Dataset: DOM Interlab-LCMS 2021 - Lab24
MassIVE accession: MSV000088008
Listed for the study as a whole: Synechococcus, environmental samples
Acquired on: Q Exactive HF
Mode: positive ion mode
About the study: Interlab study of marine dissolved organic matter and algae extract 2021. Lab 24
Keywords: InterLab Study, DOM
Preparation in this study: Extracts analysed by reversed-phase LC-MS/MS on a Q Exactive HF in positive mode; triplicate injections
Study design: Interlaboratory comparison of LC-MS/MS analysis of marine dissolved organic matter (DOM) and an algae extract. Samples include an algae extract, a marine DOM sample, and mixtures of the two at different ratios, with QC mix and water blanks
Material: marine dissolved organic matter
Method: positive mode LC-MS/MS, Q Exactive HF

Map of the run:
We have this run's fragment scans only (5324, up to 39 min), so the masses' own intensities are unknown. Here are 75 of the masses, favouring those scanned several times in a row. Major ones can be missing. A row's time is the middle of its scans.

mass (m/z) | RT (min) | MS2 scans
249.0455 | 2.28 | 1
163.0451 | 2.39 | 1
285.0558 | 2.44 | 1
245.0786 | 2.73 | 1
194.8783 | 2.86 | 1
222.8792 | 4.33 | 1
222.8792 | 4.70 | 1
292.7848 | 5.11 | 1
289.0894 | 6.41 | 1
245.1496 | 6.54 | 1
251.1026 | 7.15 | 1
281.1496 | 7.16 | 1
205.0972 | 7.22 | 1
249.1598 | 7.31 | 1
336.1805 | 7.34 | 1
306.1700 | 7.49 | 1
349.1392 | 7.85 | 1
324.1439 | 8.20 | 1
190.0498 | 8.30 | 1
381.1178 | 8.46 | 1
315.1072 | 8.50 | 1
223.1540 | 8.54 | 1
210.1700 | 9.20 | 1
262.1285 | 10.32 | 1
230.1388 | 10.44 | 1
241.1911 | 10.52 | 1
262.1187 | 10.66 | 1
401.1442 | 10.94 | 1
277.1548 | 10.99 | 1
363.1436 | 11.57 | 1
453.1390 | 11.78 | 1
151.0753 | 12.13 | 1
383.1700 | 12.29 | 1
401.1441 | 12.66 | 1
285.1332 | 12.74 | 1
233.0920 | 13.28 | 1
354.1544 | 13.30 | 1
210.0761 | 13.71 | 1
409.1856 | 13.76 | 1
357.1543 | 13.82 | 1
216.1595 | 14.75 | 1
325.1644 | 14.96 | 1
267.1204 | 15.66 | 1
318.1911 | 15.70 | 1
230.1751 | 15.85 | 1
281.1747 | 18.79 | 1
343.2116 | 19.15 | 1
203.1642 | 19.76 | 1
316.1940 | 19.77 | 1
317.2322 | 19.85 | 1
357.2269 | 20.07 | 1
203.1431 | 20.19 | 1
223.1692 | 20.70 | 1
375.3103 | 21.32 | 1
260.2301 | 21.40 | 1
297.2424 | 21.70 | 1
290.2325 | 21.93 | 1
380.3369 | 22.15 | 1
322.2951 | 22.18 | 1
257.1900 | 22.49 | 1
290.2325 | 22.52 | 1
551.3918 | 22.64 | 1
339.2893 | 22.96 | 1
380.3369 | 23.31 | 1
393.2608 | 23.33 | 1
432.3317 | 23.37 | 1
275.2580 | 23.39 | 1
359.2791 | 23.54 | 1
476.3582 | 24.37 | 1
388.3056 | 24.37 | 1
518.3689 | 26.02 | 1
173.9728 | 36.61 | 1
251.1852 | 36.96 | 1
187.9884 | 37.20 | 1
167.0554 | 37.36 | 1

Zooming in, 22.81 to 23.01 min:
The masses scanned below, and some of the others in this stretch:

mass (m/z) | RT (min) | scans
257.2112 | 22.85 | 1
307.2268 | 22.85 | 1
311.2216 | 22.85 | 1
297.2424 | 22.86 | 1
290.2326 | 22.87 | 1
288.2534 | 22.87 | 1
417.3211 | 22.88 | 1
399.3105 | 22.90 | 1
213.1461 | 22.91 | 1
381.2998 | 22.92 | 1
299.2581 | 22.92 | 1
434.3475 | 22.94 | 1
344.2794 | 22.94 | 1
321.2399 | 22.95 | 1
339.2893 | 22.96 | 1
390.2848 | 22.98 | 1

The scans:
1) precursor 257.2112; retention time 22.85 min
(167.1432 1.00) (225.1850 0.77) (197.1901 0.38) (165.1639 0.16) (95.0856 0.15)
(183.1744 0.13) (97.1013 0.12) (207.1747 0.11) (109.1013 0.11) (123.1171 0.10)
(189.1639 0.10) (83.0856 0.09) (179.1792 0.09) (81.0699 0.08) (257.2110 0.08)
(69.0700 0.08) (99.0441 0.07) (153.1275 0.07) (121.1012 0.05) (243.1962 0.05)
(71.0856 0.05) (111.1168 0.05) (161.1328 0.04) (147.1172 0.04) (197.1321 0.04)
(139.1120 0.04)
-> The ion is C15H29O3+. Confidence 0.98.
Fragment ions: 69.0700: C5H9+ loss of C10H20O3 | 71.0856: C5H11+ loss of C10H18O3 | 81.0699: C6H9+ loss of C9H20O3 | 83.0856: C6H11+ loss of C9H18O3 | 95.0856: C7H11+ loss of C8H18O3 | 97.1013: C7H13+ loss of C8H16O3 | 99.0441: C5H7O2+ loss of C10H22O | 109.1013: C8H13+ loss of C7H16O3 | 111.1168: C8H15+ loss of C7H14O3 | 121.1012: C9H13+ | 123.1171: C9H15+ loss of C6H14O3 | 139.1120: C9H15O+ loss of C6H14O2 | 153.1275: C10H17O+ loss of C5H12O2 | 161.1328: C12H17+ | 165.1639: C12H21+ loss of C3H8O3 | 167.1432: C11H19O+ loss of C4H10O2 | 179.1792: C13H23+ loss of C2H6O3 | 183.1744: C12H23O+ loss of C3H6O2 | 189.1639: C14H21+ | 197.1901: C13H25O+ loss of C2H4O2 | 207.1747: C14H23O+ | 225.1850: C14H25O2+ loss of CH4O | 243.1962: C14H27O3+ loss of CH2 | 257.2110: C15H29O3+ (precursor)

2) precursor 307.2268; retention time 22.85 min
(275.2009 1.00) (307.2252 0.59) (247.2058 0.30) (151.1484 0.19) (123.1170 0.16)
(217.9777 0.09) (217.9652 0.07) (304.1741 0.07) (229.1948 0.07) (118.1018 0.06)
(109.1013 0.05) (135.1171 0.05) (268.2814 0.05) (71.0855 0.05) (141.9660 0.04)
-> The ion is C19H31O3+. Confidence 1.00.
Fragment ions: 71.0855: C5H11+ | 109.1013: C8H13+ loss of C11H18O3 | 123.1170: C9H15+ loss of C10H16O3 | 135.1171: C10H15+ loss of C9H16O3 | 151.1484: C11H19+ loss of C8H12O3 | 229.1948: C17H25+ loss of C2H6O3 | 247.2058: C17H27O+ loss of C2H4O2 | 275.2009: C18H27O2+ loss of CH4O | 307.2252: C19H31O3+ (precursor)

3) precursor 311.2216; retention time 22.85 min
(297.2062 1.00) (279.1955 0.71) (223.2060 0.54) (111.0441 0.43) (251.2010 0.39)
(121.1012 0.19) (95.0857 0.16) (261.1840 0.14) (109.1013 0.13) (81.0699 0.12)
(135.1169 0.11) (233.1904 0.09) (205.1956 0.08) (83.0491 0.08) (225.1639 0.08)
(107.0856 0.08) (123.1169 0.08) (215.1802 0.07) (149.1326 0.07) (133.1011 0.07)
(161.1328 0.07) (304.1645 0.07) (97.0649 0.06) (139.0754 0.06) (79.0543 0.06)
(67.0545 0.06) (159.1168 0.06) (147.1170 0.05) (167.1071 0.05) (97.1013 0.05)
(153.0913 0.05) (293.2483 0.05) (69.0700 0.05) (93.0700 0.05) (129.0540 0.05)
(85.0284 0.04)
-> The ion is C18H31O4+. Confidence 1.00.
Fragment ions: 67.0545: C5H7+ | 69.0700: C5H9+ | 79.0543: C6H7+ | 81.0699: C6H9+ | 83.0491: C5H7O+ | 85.0284: C4H5O2+ | 93.0700: C7H9+ | 95.0857: C7H11+ | 97.0649: C6H9O+ | 97.1013: C7H13+ | 107.0856: C8H11+ | 109.1013: C8H13+ | 111.0441: C6H7O2+ | 121.1012: C9H13+ loss of C9H18O4 | 123.1169: C9H15+ loss of C9H16O4 | 129.0540: C6H9O3+ loss of C12H22O | 133.1011: C10H13+ loss of C8H18O4 | 135.1169: C10H15+ loss of C8H16O4 | 139.0754: C8H11O2+ loss of C10H20O2 | 147.1170: C11H15+ loss of C7H16O4 | 149.1326: C11H17+ loss of C7H14O4 | 153.0913: C9H13O2+ loss of C9H18O2 | 159.1168: C12H15+ | 161.1328: C12H17+ loss of C6H14O4 | 167.1071: C10H15O2+ loss of C8H16O2 | 205.1956: C15H25+ loss of C3H6O4 | 215.1802: C16H23+ | 223.2060: C15H27O+ loss of C3H4O3 | 225.1639: C17H21+ | 233.1904: C16H25O+ loss of C2H6O3 | 251.2010: C16H27O2+ loss of C2H4O2 | 279.1955: C17H27O3+ loss of CH4O | 297.2062: C17H29O4+ loss of CH2

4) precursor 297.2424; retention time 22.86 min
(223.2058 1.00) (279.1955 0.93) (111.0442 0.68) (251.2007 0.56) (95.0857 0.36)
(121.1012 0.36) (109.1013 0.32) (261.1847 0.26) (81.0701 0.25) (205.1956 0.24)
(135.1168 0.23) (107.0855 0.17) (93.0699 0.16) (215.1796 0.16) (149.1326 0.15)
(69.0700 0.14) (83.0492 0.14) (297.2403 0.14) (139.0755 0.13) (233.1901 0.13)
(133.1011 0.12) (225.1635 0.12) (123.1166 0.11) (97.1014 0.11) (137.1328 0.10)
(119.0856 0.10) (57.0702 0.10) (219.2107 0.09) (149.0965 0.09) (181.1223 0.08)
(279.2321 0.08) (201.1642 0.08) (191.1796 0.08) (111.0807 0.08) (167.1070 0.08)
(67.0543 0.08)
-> The ion is C18H33O3+. Confidence 1.00.
Fragment ions: 57.0702: C4H9+ | 67.0543: C5H7+ | 69.0700: C5H9+ | 81.0701: C6H9+ | 83.0492: C5H7O+ | 93.0699: C7H9+ | 95.0857: C7H11+ | 97.1014: C7H13+ | 107.0855: C8H11+ loss of C10H22O3 | 109.1013: C8H13+ loss of C10H20O3 | 111.0442: C6H7O2+ loss of C12H26O | 111.0807: C7H11O+ loss of C11H22O2 | 119.0856: C9H11+ | 121.1012: C9H13+ loss of C9H20O3 | 123.1166: C9H15+ loss of C9H18O3 | 133.1011: C10H13+ | 135.1168: C10H15+ loss of C8H18O3 | 137.1328: C10H17+ loss of C8H16O3 | 139.0755: C8H11O2+ loss of C10H22O | 149.0965: C10H13O+ | 149.1326: C11H17+ loss of C7H16O3 | 167.1070: C10H15O2+ loss of C8H18O | 181.1223: C11H17O2+ loss of C7H16O | 191.1796: C14H23+ loss of C4H10O3 | 201.1642: C15H21+ | 205.1956: C15H25+ loss of C3H8O3 | 215.1796: C16H23+ | 219.2107: C16H27+ loss of C2H6O3 | 223.2058: C15H27O+ loss of C3H6O2 | 233.1901: C16H25O+ | 251.2007: C16H27O2+ loss of C2H6O | 279.2321: C18H31O2+ loss of H2O | 297.2403: C18H33O3+ (precursor)

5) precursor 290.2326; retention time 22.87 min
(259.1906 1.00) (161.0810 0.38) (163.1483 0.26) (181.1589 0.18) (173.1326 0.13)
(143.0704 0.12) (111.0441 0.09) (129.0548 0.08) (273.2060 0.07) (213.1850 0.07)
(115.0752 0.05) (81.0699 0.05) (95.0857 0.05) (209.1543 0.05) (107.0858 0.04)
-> Ion C15H32NO4+, likely [M+NH4]+ of C15H28O4; structure open. Confidence 0.97. Class: Fatty Acyls.
Chance of each structure for C15H28O4 [M+NH4]+: 0.18 Dimethyl brassylate, COC(=O)CCCCCCCCCCCC(=O)OC | 0.82 something else
Fragment ions: 81.0699: C6H9+ | 95.0857: C7H11+ | 107.0858: C8H11+ | 111.0441: C6H7O2+ | 115.0752: C6H11O2+ loss of C9H21NO2 | 129.0548: C6H9O3+ | 143.0704: C7H11O3+ | 161.0810: C7H13O4+ loss of C8H19N | 163.1483: C12H19+ | 173.1326: C13H17+ | 181.1589: C12H21O+ | 209.1543: C13H21O2+ | 213.1850: C13H25O2+ loss of C2H7NO2 | 259.1906: C14H27O4+ loss of CH5N | 273.2060: C15H29O4+ loss of NH3

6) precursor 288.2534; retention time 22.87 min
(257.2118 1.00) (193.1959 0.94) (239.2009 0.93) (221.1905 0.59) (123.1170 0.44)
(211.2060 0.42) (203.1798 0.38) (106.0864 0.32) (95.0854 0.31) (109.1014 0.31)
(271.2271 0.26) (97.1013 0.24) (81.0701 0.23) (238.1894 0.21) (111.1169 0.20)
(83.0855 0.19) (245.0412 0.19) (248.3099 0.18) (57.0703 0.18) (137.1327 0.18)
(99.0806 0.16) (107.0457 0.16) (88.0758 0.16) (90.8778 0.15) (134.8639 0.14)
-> The ion is C16H34NO3+. Confidence 1.00. Class: Fatty Acyls.
Fragment ions: 57.0703: C4H9+ | 81.0701: C6H9+ | 83.0855: C6H11+ | 95.0854: C7H11+ | 97.1013: C7H13+ loss of C9H21NO3 | 99.0806: C6H11O+ loss of C10H23NO2 | 109.1014: C8H13+ | 111.1169: C8H15+ loss of C8H19NO3 | 123.1170: C9H15+ | 137.1327: C10H17+ | 193.1959: C14H25+ | 203.1798: C15H23+ | 211.2060: C14H27O+ loss of C2H7NO2 | 221.1905: C15H25O+ | 239.2009: C15H27O2+ | 257.2118: C15H29O3+ loss of CH5N | 271.2271: C16H31O3+ loss of NH3

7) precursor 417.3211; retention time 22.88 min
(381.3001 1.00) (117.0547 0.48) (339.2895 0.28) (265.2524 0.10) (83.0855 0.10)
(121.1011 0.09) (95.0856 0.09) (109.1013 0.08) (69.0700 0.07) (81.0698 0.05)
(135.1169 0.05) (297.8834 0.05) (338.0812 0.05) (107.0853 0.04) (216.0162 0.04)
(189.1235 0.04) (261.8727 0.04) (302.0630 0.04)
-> Best ion formula, uncertain: C23H45O6+.
Fragment ions: 69.0700: C5H9+ | 81.0698: C6H9+ | 83.0855: C6H11+ | 95.0856: C7H11+ | 107.0853: C8H11+ | 109.1013: C8H13+ | 117.0547: C5H9O3+ | 121.1011: C9H13+ | 135.1169: C10H15+ | 265.2524: C18H33O+ loss of C5H12O5 | 339.2895: C21H39O3+ loss of C2H6O3 | 381.3001: C23H41O4+ loss of 2 H2O

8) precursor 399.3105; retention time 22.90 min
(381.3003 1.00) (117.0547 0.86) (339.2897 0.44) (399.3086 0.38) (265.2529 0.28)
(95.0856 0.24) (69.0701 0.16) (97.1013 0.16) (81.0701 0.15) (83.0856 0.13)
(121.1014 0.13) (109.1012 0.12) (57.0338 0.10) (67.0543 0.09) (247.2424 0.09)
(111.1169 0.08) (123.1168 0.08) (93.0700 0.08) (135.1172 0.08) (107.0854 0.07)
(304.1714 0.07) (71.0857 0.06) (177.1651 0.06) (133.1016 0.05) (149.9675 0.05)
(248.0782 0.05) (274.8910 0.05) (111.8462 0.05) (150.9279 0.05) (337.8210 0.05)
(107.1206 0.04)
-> Best ion formula, uncertain: C23H43O5+.
Fragment ions: 57.0338: C3H5O+ | 67.0543: C5H7+ | 69.0701: C5H9+ | 71.0857: C5H11+ | 81.0701: C6H9+ | 83.0856: C6H11+ | 93.0700: C7H9+ | 95.0856: C7H11+ | 97.1013: C7H13+ | 107.0854: C8H11+ | 109.1012: C8H13+ | 111.1169: C8H15+ | 117.0547: C5H9O3+ | 121.1014: C9H13+ | 123.1168: C9H15+ | 133.1016: C10H13+ | 135.1172: C10H15+ | 247.2424: C18H31+ loss of C5H12O5 | 265.2529: C18H33O+ loss of C5H10O4 | 339.2897: C21H39O3+ loss of C2H4O2 | 381.3003: C23H41O4+ loss of H2O | 399.3086: C23H43O5+ (precursor)

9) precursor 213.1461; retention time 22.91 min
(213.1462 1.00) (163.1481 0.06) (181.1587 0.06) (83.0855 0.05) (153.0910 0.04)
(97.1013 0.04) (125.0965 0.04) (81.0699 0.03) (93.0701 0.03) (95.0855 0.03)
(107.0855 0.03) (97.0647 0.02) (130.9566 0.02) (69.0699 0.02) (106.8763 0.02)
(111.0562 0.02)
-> Best ion formula, uncertain: C10H22NaO3+. Confidence 0.69.
Fragment ions: 69.0699: C5H9+ | 81.0699: C6H9+ | 83.0855: C6H11+ | 93.0701: C7H9+ | 95.0855: C7H11+ | 97.0647: C6H9O+ | 97.1013: C7H13+ | 107.0855: C8H11+ | 125.0965: C8H13O+ | 213.1462: C10H22NaO3+ (precursor)

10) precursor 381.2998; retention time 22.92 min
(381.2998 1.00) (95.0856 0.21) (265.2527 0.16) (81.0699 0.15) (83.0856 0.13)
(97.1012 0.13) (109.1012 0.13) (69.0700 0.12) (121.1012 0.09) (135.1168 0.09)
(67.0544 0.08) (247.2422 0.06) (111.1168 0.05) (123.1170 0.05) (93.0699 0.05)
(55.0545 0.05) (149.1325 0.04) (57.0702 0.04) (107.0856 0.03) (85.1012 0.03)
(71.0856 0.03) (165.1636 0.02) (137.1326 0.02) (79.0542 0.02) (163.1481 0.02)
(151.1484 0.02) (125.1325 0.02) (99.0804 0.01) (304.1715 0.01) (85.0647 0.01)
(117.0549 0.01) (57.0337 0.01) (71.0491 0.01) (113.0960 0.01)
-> The ion is C23H41O4+. Confidence 1.00. Class: Glycerolipids.
Fragment ions: 55.0545: C4H7+ | 57.0337: C3H5O+ | 57.0702: C4H9+ | 67.0544: C5H7+ | 69.0700: C5H9+ | 71.0491: C4H7O+ | 71.0856: C5H11+ | 79.0542: C6H7+ | 81.0699: C6H9+ | 83.0856: C6H11+ | 85.0647: C5H9O+ | 85.1012: C6H13+ | 93.0699: C7H9+ | 95.0856: C7H11+ | 97.1012: C7H13+ | 99.0804: C6H11O+ | 107.0856: C8H11+ | 109.1012: C8H13+ | 111.1168: C8H15+ | 113.0960: C7H13O+ | 117.0549: C5H9O3+ | 121.1012: C9H13+ | 123.1170: C9H15+ | 125.1325: C9H17+ | 135.1168: C10H15+ | 137.1326: C10H17+ | 149.1325: C11H17+ | 151.1484: C11H19+ | 163.1481: C12H19+ | 165.1636: C12H21+ | 247.2422: C18H31+ loss of C5H10O4 | 265.2527: C18H33O+ loss of C5H8O3 | 381.2998: C23H41O4+ (precursor)

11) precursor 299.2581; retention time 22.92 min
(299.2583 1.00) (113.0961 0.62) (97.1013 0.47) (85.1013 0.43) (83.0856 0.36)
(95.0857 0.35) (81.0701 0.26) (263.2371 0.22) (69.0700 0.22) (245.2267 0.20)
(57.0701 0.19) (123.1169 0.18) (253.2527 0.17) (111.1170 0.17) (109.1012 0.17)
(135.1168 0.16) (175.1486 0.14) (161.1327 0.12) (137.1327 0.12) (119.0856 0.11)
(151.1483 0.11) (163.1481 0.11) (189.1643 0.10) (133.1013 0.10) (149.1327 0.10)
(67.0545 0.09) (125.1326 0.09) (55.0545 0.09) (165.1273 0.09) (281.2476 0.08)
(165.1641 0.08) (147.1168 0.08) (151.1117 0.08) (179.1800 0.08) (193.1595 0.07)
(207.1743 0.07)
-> The ion is C18H35O3+. Confidence 1.00.
Fragment ions: 55.0545: C4H7+ | 57.0701: C4H9+ | 67.0545: C5H7+ | 69.0700: C5H9+ | 81.0701: C6H9+ | 83.0856: C6H11+ | 85.1013: C6H13+ | 95.0857: C7H11+ | 97.1013: C7H13+ | 109.1012: C8H13+ loss of C10H22O3 | 111.1170: C8H15+ loss of C10H20O3 | 113.0961: C7H13O+ loss of C11H22O2 | 119.0856: C9H11+ | 123.1169: C9H15+ loss of C9H20O3 | 125.1326: C9H17+ loss of C9H18O3 | 133.1013: C10H13+ | 135.1168: C10H15+ | 137.1327: C10H17+ loss of C8H18O3 | 147.1168: C11H15+ | 149.1327: C11H17+ | 151.1117: C10H15O+ | 151.1483: C11H19+ loss of C7H16O3 | 161.1327: C12H17+ | 163.1481: C12H19+ | 165.1641: C12H21+ loss of C6H14O3 | 179.1800: C13H23+ loss of C5H12O3 | 245.2267: C18H29+ loss of 3 H2O | 253.2527: C17H33O+ loss of CH2O2 | 263.2371: C18H31O+ loss of 2 H2O | 281.2476: C18H33O2+ loss of H2O | 299.2583: C18H35O3+ (precursor)

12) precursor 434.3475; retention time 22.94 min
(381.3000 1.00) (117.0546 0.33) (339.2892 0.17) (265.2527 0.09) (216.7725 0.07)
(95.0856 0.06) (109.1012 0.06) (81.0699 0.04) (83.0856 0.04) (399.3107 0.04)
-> Best ion formula, uncertain: C23H48NO6+.
Fragment ions: 81.0699: C6H9+ | 83.0856: C6H11+ | 95.0856: C7H11+ | 109.1012: C8H13+ | 117.0546: C5H9O3+ | 339.2892: C21H39O3+ | 381.3000: C23H41O4+ loss of 2 H2O + NH3 | 399.3107: C23H43O5+ loss of H2O + NH3

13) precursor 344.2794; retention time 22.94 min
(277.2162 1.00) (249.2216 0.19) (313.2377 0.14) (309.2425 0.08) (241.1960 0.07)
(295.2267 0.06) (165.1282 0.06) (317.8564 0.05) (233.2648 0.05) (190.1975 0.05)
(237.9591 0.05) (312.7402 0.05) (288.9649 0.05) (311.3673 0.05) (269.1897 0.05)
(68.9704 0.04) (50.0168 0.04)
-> The ion is C19H38NO4+. Confidence 0.94.
Fragment ions: 165.1282: C11H17O+ | 241.1960: C18H25+ | 249.2216: C17H29O+ | 277.2162: C18H29O2+ | 295.2267: C18H31O3+ | 309.2425: C19H33O3+ loss of H2O + NH3 | 313.2377: C18H33O4+ loss of CH5N

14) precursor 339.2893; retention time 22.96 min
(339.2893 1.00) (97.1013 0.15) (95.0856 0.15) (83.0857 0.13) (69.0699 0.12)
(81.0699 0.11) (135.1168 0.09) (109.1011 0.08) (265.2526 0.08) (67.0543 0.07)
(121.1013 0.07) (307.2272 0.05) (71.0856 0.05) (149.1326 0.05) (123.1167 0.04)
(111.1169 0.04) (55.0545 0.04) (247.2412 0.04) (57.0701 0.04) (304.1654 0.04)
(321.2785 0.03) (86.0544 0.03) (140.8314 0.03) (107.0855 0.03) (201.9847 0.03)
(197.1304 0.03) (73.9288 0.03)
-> The ion is C21H39O3+. Confidence 1.00. Class: Glycerolipids.
Fragment ions: 55.0545: C4H7+ | 57.0701: C4H9+ | 67.0543: C5H7+ | 69.0699: C5H9+ | 71.0856: C5H11+ | 81.0699: C6H9+ | 83.0857: C6H11+ | 95.0856: C7H11+ | 97.1013: C7H13+ | 107.0855: C8H11+ | 109.1011: C8H13+ | 111.1169: C8H15+ | 121.1013: C9H13+ | 123.1167: C9H15+ | 135.1168: C10H15+ | 149.1326: C11H17+ loss of C10H22O3 | 265.2526: C18H33O+ loss of C3H6O2 | 321.2785: C21H37O2+ loss of H2O | 339.2893: C21H39O3+ (precursor)

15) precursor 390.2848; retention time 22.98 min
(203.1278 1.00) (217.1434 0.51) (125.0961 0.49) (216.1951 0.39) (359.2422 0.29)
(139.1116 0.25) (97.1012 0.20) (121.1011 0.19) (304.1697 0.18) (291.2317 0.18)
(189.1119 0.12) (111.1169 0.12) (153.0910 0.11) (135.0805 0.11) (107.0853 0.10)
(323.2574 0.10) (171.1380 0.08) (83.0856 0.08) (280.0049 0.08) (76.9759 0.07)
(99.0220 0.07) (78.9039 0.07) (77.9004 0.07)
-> The ion is C20H40NO6+. Confidence 0.99. Class: Fatty Acyls.
Fragment ions: 83.0856: C6H11+ | 97.1012: C7H13+ | 107.0853: C8H11+ | 111.1169: C8H15+ | 121.1011: C9H13+ | 125.0961: C8H13O+ | 135.0805: C9H11O+ | 139.1116: C9H15O+ | 153.0910: C9H13O2+ | 171.1380: C10H19O2+ | 189.1119: C9H17O4+ | 203.1278: C10H19O4+ loss of C10H21NO2 | 216.1951: C12H26NO2+ loss of C8H14O4 | 217.1434: C11H21O4+ loss of C9H19NO2 | 291.2317: C19H31O2+ | 359.2422: C19H35O6+ loss of CH5N

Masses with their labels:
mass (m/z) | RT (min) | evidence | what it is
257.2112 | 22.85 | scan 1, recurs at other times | C15H29O3+ (perhaps background, or a peak's tail)
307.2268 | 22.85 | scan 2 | C19H31O3+
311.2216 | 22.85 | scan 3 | C18H31O4+
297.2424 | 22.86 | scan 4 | C18H33O3+
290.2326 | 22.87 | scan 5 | probably C15H28O4 [M+NH4]+
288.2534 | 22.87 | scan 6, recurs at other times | C16H34NO3+ (perhaps background, or a peak's tail)
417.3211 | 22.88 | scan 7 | tentatively C23H45O6+
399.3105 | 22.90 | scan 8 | tentatively C23H43O5+
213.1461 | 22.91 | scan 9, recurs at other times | tentatively C10H22NaO3+ (perhaps background, or a peak's tail)
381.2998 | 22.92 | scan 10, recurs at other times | C23H41O4+ (perhaps background, or a peak's tail)
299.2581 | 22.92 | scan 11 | C18H35O3+
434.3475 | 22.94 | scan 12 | tentatively C23H48NO6+
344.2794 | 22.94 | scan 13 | C19H38NO4+
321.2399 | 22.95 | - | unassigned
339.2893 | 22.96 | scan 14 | C21H39O3+
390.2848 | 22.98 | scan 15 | C20H40NO6+